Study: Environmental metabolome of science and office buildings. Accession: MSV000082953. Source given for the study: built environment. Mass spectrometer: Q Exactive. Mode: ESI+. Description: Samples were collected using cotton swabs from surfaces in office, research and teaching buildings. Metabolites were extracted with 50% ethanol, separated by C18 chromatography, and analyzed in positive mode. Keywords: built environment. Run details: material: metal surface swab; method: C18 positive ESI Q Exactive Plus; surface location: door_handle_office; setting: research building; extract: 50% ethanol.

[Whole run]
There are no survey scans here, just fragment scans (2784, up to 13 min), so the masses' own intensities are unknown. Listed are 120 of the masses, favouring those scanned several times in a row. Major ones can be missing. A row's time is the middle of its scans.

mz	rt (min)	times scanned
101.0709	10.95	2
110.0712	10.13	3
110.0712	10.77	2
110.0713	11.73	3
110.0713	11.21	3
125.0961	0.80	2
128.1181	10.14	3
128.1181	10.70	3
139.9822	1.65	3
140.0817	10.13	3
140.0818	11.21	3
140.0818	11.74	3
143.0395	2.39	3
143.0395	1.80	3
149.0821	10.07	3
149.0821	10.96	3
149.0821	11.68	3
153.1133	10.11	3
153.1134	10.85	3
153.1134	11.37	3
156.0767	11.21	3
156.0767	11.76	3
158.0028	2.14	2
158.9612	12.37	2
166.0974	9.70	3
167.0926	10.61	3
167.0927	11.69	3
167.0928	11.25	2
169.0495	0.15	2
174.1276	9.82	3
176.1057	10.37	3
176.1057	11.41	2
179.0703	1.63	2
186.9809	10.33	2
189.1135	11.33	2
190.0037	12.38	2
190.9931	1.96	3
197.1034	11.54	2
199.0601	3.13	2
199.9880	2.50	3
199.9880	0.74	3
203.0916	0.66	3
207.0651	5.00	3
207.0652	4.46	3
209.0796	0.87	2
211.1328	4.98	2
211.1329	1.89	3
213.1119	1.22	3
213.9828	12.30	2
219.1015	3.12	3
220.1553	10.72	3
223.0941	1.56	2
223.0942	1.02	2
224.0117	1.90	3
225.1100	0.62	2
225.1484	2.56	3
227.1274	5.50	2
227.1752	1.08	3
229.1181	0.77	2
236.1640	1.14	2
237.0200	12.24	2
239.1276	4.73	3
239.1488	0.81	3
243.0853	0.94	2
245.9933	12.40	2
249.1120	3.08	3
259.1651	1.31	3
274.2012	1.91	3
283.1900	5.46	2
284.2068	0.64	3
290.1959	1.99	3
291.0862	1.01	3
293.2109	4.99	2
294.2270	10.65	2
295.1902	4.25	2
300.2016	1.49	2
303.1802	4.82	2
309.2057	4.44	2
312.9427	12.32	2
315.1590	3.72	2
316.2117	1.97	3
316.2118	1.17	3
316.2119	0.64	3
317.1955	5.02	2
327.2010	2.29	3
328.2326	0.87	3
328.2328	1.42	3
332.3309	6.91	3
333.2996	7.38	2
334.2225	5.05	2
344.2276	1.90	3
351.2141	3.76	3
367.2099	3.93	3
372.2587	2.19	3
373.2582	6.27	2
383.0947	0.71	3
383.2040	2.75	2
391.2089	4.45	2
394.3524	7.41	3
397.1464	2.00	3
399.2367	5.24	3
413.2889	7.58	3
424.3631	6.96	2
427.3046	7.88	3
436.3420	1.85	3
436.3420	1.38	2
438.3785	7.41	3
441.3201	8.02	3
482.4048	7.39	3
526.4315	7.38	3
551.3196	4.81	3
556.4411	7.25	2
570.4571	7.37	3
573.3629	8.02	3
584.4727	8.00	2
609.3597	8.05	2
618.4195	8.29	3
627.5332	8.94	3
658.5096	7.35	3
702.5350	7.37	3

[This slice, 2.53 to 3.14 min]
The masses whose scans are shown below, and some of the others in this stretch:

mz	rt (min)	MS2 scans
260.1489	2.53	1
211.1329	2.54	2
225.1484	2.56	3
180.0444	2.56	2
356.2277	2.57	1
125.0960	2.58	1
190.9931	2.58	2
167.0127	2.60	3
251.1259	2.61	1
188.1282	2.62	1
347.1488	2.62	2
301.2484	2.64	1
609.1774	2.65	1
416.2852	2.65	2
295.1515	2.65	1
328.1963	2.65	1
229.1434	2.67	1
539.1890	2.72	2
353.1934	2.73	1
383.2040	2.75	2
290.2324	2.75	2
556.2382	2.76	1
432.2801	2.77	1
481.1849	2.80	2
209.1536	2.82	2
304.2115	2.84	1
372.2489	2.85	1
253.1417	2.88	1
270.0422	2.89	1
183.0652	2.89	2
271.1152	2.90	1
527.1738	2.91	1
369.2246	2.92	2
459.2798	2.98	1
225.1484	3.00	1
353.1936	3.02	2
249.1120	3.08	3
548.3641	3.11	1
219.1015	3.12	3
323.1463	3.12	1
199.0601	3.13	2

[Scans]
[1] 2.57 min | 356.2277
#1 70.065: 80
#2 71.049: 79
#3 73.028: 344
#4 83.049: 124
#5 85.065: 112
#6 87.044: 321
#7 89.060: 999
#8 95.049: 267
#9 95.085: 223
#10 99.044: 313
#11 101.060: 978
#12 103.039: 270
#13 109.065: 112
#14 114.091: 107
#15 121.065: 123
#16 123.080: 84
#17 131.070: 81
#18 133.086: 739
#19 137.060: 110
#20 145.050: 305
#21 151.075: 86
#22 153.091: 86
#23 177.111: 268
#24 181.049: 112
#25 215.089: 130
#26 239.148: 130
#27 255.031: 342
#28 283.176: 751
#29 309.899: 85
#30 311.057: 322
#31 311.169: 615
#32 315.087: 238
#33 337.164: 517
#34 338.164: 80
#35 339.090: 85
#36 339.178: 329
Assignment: Likely formula C15H30O8 ([M+NH4]+, ion C15H34NO8+). A better scan would help confirm this. Estimated probability 0.92.
Structure candidates for C15H30O8 [M+NH4]+, most likely first:
OCCOCCOCCOCCOCCOCCOCC1CO1 10%
O=CCCOCCOCCOCCOCCOCCOCCO (in silico) 5%
CC(=O)COCCOCCOCCOCCOCCOCCO (in silico) 3%
none of these 82%
Annotated peaks:
311.169: C13H27O8+ (loss of C2H7N)
283.176: C12H27O7+ (loss of C3H7NO)
239.148: C10H23O6+
181.049: C9H9O4+
177.111: C8H17O4+
153.091: C9H13O2+
151.075: C9H11O2+
145.050: C6H9O4+
137.060: C8H9O2+
133.086: C6H13O3+
131.070: C6H11O3+
123.080: C8H11O+
121.065: C8H9O+
109.065: C7H9O+
103.039: C4H7O3+
101.060: C5H9O2+
99.044: C5H7O2+
95.085: C7H11+
95.049: C6H7O+
89.060: C4H9O2+
87.044: C4H7O2+
85.065: C5H9O+
83.049: C5H7O+
73.028: C3H5O2+
71.049: C4H7O+

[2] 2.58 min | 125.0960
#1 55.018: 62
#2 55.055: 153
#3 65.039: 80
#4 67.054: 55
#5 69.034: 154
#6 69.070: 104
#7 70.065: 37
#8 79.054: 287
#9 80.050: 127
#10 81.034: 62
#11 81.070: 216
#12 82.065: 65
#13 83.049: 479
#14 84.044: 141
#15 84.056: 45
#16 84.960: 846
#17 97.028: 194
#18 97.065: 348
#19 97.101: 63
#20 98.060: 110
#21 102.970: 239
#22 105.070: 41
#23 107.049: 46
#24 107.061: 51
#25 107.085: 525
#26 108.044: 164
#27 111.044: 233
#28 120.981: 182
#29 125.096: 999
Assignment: Tentative composition C8H13O+. Possibly formed in the source. Estimated probability 0.89.
Annotated peaks:
125.096: precursor
107.085: C8H11+ (loss of H2O)
97.101: C7H13+ (loss of CO)
97.065: C6H9O+ (loss of C2H4)
83.049: C5H7O+ (loss of C3H6)
81.070: C6H9+ (loss of C2H4O)
81.034: C5H5O+ (loss of C3H8)
79.054: C6H7+ (loss of C2H6O)
69.070: C5H9+ (loss of C3H4O)
69.034: C4H5O+ (loss of C4H8)
67.054: C5H7+ (loss of C3H6O)
65.039: C5H5+ (loss of C3H8O)
55.055: C4H7+ (loss of C4H6O)
55.018: C3H3O+ (loss of C5H10)

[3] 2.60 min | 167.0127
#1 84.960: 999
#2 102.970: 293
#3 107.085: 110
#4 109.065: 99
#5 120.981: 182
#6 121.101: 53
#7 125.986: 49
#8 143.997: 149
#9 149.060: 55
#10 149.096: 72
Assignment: Likely inorganic or metal-containing ion. Estimated probability 0.80.

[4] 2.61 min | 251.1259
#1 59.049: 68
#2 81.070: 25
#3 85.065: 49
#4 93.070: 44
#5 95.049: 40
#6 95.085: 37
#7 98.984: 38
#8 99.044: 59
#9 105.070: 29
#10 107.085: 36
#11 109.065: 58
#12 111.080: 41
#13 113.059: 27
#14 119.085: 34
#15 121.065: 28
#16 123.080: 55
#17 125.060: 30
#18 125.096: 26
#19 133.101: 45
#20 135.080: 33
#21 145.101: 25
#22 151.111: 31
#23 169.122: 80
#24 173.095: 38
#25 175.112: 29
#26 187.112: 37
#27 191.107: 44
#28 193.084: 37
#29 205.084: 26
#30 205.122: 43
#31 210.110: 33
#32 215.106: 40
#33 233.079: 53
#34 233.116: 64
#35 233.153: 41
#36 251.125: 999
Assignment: Likely formula C12H20O4 ([M+Na]+, ion C12H20NaO4+). This ion alone may not settle the call. Estimated probability 0.84.
Annotated peaks:
251.125: precursor
205.084: C10H14NaO3+ (loss of C2H6O)
193.084: C9H14NaO3+ (loss of C3H6O)
191.107: C12H15O2+
175.112: C12H15O+
173.095: C12H13O+
169.122: C10H17O2+ (loss of C2H3NaO2)
151.111: C10H15O+
145.101: C11H13+
135.080: C9H11O+
133.101: C10H13+
125.096: C8H13O+
125.060: C7H9O2+
123.080: C8H11O+
121.065: C8H9O+
119.085: C9H11+
113.059: C6H9O2+
111.080: C7H11O+
109.065: C7H9O+
107.085: C8H11+
105.070: C8H9+
99.044: C5H7O2+
95.085: C7H11+
95.049: C6H7O+
93.070: C7H9+
85.065: C5H9O+
81.070: C6H9+
59.049: C3H7O+

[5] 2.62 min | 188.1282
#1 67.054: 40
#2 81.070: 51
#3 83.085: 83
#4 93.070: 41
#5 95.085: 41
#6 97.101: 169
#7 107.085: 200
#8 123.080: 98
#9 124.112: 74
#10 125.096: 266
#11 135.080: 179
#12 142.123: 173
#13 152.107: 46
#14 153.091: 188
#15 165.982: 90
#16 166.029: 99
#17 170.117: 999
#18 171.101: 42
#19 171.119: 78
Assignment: [M+H]+ of C9H17NO3; best candidate, uncertain: 9-amino-9-oxononanoic acid, NC(=O)CCCCCCCC(=O)O. Estimated probability 0.51. Likely class: Fatty Acyls.
Structure candidates for C9H17NO3 [M+H]+, most likely first:
9-amino-9-oxononanoic acid, NC(=O)CCCCCCCC(=O)O 51%
8-amino-7-oxononanoic acid, CC(N)C(=O)CCCCCC(=O)O 7%
8-amino-2-methyl-8-oxooctanoic acid, CC(CCCCCC(N)=O)C(=O)O 5%
none of these 37%
Annotated peaks:
171.101: C9H15O3+ (loss of NH3)
170.117: C9H16NO2+ (loss of H2O)
153.091: C9H13O2+ (loss of H2O + NH3)
152.107: C9H14NO+ (loss of 2 H2O)
142.123: C8H16NO+ (loss of CH2O2)
135.080: C9H11O+ (loss of 2 H2O + NH3)
125.096: C8H13O+ (loss of CH5NO2)
124.112: C8H14N+ (loss of CH2O2 + H2O)
123.080: C8H11O+
107.085: C8H11+
97.101: C7H13+ (loss of C2H5NO3)
95.085: C7H11+ (loss of C2H7NO3)
93.070: C7H9+
83.085: C6H11+
81.070: C6H9+
67.054: C5H7+

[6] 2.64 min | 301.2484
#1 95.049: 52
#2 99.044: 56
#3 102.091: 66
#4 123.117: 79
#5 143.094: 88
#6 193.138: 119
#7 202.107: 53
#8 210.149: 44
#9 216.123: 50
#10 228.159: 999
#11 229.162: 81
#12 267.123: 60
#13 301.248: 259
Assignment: Fragments with one fitting formula: 123.117 C9H15+, 102.091 C5H12NO+, 99.044 C5H7O2+, 95.049 C6H7O+. Tentative formulas, best first: C16H33N2O3+, score 0.31.

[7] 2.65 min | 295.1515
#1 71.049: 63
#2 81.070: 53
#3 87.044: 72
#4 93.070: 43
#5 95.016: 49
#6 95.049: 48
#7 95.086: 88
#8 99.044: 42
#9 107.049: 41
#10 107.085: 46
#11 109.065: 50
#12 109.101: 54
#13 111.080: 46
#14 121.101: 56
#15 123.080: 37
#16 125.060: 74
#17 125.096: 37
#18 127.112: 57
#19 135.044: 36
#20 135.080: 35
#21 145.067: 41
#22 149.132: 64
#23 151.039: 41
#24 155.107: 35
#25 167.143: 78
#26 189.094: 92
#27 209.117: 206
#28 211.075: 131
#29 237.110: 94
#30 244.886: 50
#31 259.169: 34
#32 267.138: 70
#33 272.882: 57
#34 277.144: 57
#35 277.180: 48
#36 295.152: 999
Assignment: Likely formula C14H24O5 ([M+Na]+, ion C14H24NaO5+). Estimated probability 0.79.
Annotated peaks:
295.152: precursor
237.110: C11H18NaO4+ (loss of C3H6O)
209.117: C12H17O3+
167.143: C11H19O+
155.107: C9H15O2+
151.039: C8H7O3+
149.132: C11H17+
135.080: C9H11O+
135.044: C8H7O2+
127.112: C8H15O+
125.096: C8H13O+
125.060: C7H9O2+
123.080: C8H11O+
121.101: C9H13+
111.080: C7H11O+
109.101: C8H13+
109.065: C7H9O+
107.085: C8H11+
107.049: C7H7O+
99.044: C5H7O2+
95.086: C7H11+
95.049: C6H7O+
93.070: C7H9+
87.044: C4H7O2+
81.070: C6H9+
71.049: C4H7O+

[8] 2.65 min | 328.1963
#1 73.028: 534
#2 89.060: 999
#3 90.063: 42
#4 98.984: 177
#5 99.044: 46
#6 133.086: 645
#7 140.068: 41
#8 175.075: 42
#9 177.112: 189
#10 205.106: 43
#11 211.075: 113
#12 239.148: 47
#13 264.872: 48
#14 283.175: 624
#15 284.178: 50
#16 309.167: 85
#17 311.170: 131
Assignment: Likely O=COCCOCCOCCOCCOCCOCCO (C13H26O8, [M+NH4]+). Estimated probability 0.73. Likely class: Carboxylic acids and derivatives.
Structure candidates for C13H26O8 [M+NH4]+, most likely first:
O=COCCOCCOCCOCCOCCOCCO 73%
none of these 27%
Annotated peaks:
311.170: C13H27O8+ (loss of NH3)
283.175: C12H27O7+ (loss of CH3NO)
239.148: C10H23O6+ (loss of C3H7NO2)
177.112: C8H17O4+ (*CCOCCOCCOCCO)
175.075: C11H11O2+
133.086: C6H13O3+ (*CCOCCOCCO)
99.044: C5H7O2+
89.060: C4H9O2+ (*CCOCCO)
73.028: C3H5O2+

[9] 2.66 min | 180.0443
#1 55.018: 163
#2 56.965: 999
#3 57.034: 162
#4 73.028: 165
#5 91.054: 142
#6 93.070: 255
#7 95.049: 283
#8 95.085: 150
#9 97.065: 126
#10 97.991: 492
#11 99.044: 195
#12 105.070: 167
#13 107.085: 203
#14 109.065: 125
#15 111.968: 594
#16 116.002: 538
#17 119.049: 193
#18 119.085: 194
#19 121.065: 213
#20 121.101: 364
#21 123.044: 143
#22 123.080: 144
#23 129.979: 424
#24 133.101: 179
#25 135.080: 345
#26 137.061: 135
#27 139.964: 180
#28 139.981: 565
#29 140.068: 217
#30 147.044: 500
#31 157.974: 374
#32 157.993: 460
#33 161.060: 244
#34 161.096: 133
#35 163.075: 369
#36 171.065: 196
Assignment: Fragments with one fitting formula: 105.070 C8H9+, 73.028 C3H5O2+, 57.034 C3H5O+, 55.018 C3H3O+.

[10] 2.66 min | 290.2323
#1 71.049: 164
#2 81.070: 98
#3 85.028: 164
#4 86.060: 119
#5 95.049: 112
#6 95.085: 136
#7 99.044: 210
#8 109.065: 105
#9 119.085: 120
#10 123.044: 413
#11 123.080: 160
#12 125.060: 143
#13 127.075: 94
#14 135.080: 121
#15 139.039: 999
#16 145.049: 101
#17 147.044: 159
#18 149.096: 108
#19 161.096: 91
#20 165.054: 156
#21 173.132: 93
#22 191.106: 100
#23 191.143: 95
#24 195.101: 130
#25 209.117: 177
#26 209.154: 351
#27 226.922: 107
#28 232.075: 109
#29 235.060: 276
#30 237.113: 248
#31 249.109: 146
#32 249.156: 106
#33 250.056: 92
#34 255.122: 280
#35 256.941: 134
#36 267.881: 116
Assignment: Fragments with one fitting formula: 86.060 C4H8NO+, 85.028 C4H5O2+, 81.070 C6H9+, 71.049 C4H7O+.

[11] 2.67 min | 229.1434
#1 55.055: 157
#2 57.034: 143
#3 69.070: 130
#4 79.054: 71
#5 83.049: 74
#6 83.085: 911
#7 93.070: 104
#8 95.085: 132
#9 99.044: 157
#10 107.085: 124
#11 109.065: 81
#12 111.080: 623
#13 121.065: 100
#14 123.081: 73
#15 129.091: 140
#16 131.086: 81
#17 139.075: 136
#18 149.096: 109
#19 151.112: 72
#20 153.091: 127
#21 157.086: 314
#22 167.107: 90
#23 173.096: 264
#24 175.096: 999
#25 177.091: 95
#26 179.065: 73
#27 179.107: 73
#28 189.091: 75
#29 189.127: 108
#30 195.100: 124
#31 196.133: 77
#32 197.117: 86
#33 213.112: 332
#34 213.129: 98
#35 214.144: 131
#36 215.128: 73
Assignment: Likely formula C12H20O4 ([M+H]+, ion C12H21O4+). Estimated probability 0.80.
Structure candidates for C12H20O4 [M+H]+, most likely first:
1,6-dioxacyclotetradecane-7,14-dione, O=C1CCCCCCC(=O)OCCCCO1 9%
CC=CCOC(=O)CCCCCCC(=O)O (in silico) 3%
none of these 88%
Annotated peaks:
215.128: C11H19O4+ (loss of CH2)
213.112: C11H17O4+ (loss of CH4)
197.117: C11H17O3+ (loss of CH4O)
179.107: C11H15O2+
177.091: C11H13O2+
175.096: C8H15O4+ (loss of C4H6)
167.107: C10H15O2+ (loss of C2H6O2)
157.086: C8H13O3+ (loss of C4H8O)
153.091: C9H13O2+ (loss of C3H8O2)
151.112: C10H15O+ (loss of C2H6O3)
149.096: C10H13O+
139.075: C8H11O2+ (loss of C4H10O2)
131.086: C10H11+
129.091: C7H13O2+
123.081: C8H11O+
121.065: C8H9O+
111.080: C7H11O+
109.065: C7H9O+
107.085: C8H11+
99.044: C5H7O2+
95.085: C7H11+
93.070: C7H9+
83.085: C6H11+
83.049: C5H7O+
79.054: C6H7+
69.070: C5H9+
57.034: C3H5O+
55.055: C4H7+

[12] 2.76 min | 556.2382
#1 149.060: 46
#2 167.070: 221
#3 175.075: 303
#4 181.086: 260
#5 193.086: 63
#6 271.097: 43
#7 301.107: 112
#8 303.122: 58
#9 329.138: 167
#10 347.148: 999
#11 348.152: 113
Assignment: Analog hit: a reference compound | COc1ccc(C2Oc3c(OC)cc(CCCO)cc3C2COC2OC(CO)C(O)C(O)C2O)cc1OC | [M+NH4]+ | delta +1.9793 | +O -CH2. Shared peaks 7, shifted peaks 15. That gives C26H34O12 ([M+NH4]+). Treat the relationship as a lead only.
Annotated peaks:
347.148: C19H23O6+
329.138: C19H21O5+
303.122: C17H19O5+
301.107: C17H17O5+
271.097: C16H15O4+
175.075: C11H11O2+
167.070: C9H11O3+

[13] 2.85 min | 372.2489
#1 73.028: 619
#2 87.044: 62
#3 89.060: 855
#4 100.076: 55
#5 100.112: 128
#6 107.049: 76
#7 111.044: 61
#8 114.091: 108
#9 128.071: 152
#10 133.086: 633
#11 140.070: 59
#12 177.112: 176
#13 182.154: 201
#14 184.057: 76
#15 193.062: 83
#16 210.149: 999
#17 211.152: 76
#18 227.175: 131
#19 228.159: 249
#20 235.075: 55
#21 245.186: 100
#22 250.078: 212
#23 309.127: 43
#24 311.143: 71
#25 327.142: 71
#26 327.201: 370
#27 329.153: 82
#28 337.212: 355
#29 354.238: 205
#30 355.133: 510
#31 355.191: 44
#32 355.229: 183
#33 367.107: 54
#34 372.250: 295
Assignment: Likely formula C18H33N3O5 ([M+H]+, ion C18H34N3O5+). Estimated probability 0.76. Likely class: Fatty Acyls.
Structure candidates for C18H33N3O5 [M+H]+, most likely first:
NC(=O)CCCCC(=O)NCCCCCCNC(=O)CCCCC(=O)O (in silico) 12%
none of these 88%
Annotated peaks:
372.250: precursor
354.238: C18H32N3O4+ (loss of H2O)
337.212: C18H29N2O4+ (loss of H2O + NH3)
245.186: C12H25N2O3+
228.159: C12H22NO3+
227.175: C12H23N2O2+
210.149: C12H20NO2+
182.154: C11H20NO+
140.070: C7H10NO2+
128.071: C6H10NO2+
114.091: C6H12NO+
111.044: C6H7O2+
107.049: C7H7O+
100.112: C6H14N+
100.076: C5H10NO+
87.044: C4H7O2+
73.028: C3H5O2+

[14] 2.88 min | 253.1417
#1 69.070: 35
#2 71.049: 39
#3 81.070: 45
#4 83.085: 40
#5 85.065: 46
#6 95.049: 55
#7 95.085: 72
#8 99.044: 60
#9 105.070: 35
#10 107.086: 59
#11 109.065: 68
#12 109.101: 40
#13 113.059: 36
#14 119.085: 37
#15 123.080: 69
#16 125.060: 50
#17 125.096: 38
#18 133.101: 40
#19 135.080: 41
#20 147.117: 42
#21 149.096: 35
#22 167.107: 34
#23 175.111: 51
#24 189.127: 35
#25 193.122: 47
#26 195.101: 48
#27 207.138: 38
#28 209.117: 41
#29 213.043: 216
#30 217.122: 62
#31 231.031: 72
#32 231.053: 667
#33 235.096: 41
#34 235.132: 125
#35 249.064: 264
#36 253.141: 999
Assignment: Neutral losses: H2O to 235.132. Fragments with one fitting formula: 147.117 C11H15+, 135.080 C9H11O+, 133.101 C10H13+, 125.096 C8H13O+, 125.060 C7H9O2+, 123.080 C8H11O+, 119.085 C9H11+, 113.059 C6H9O2+, 109.101 C8H13+, 109.065 C7H9O+, 107.086 C8H11+, 105.070 C8H9+, 99.044 C5H7O2+, 95.085 C7H11+, 95.049 C6H7O+, 85.065 C5H9O+, 83.085 C6H11+, 81.070 C6H9+, 71.049 C4H7O+, 69.070 C5H9+.

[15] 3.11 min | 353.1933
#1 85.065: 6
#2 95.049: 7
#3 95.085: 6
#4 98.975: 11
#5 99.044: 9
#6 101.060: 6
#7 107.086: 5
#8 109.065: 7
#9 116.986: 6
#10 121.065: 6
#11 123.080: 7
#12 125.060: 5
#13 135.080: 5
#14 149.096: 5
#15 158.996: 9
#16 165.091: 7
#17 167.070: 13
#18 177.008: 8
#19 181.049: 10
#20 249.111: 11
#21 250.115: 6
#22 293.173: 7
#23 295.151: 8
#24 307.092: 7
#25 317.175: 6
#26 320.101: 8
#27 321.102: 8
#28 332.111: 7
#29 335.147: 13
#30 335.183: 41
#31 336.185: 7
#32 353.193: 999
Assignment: Ion formula C17H30NaO6+; adduct and structure open. Estimated probability 0.91.
Annotated peaks:
353.193: precursor
335.183: C17H28NaO5+ (loss of H2O)
295.151: C14H24NaO5+ (loss of C3H6O)
293.173: C15H26NaO4+ (loss of C2H4O2)
181.049: C9H9O4+
167.070: C9H11O3+
165.091: C10H13O2+
149.096: C10H13O+
135.080: C9H11O+
125.060: C7H9O2+
123.080: C8H11O+
121.065: C8H9O+
109.065: C7H9O+
107.086: C8H11+
101.060: C5H9O2+
99.044: C5H7O2+
95.085: C7H11+
95.049: C6H7O+
85.065: C5H9O+

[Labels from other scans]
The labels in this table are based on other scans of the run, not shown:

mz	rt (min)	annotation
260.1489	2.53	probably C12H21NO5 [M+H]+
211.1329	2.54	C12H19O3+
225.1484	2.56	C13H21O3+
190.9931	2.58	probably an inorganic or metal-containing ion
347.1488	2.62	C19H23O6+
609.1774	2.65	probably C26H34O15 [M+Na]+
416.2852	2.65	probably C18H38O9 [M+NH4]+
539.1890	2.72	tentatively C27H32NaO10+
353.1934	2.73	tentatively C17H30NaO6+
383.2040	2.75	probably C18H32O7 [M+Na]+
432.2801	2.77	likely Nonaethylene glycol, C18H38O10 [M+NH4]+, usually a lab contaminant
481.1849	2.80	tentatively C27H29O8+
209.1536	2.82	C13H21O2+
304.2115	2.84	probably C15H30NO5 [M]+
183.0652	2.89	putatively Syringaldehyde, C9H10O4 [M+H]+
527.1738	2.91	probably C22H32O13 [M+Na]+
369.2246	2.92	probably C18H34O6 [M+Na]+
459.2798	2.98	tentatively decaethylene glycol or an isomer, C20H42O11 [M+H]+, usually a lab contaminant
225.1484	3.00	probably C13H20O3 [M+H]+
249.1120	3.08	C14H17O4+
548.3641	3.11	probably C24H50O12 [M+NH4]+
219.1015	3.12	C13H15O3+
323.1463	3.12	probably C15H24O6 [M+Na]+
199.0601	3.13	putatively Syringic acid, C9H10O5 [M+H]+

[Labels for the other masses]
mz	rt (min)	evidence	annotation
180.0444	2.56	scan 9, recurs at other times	unassigned (perhaps background, or a peak's tail)
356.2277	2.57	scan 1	probably C15H30O8 [M+NH4]+
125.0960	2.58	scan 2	tentatively C8H13O+
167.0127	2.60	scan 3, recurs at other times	probably an inorganic or metal-containing ion (perhaps background, or a peak's tail)
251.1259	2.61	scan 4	probably C12H20O4 [M+Na]+
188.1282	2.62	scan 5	tentatively 9-amino-9-oxononanoic acid, C9H17NO3 [M+H]+
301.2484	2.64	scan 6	unassigned
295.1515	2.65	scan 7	probably C14H24O5 [M+Na]+
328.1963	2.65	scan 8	likely O=COCCOCCOCCOCCOCCOCCO, C13H26O8 [M+NH4]+, usually a lab contaminant
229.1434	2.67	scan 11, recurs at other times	probably C12H20O4 [M+H]+ (perhaps background, or a peak's tail)
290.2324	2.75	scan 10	unassigned
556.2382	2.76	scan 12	probably C26H34O12 [M+NH4]+
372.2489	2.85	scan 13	probably C18H33N3O5 [M+H]+
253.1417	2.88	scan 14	unassigned
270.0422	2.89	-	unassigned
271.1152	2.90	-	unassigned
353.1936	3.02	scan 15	C17H30NaO6+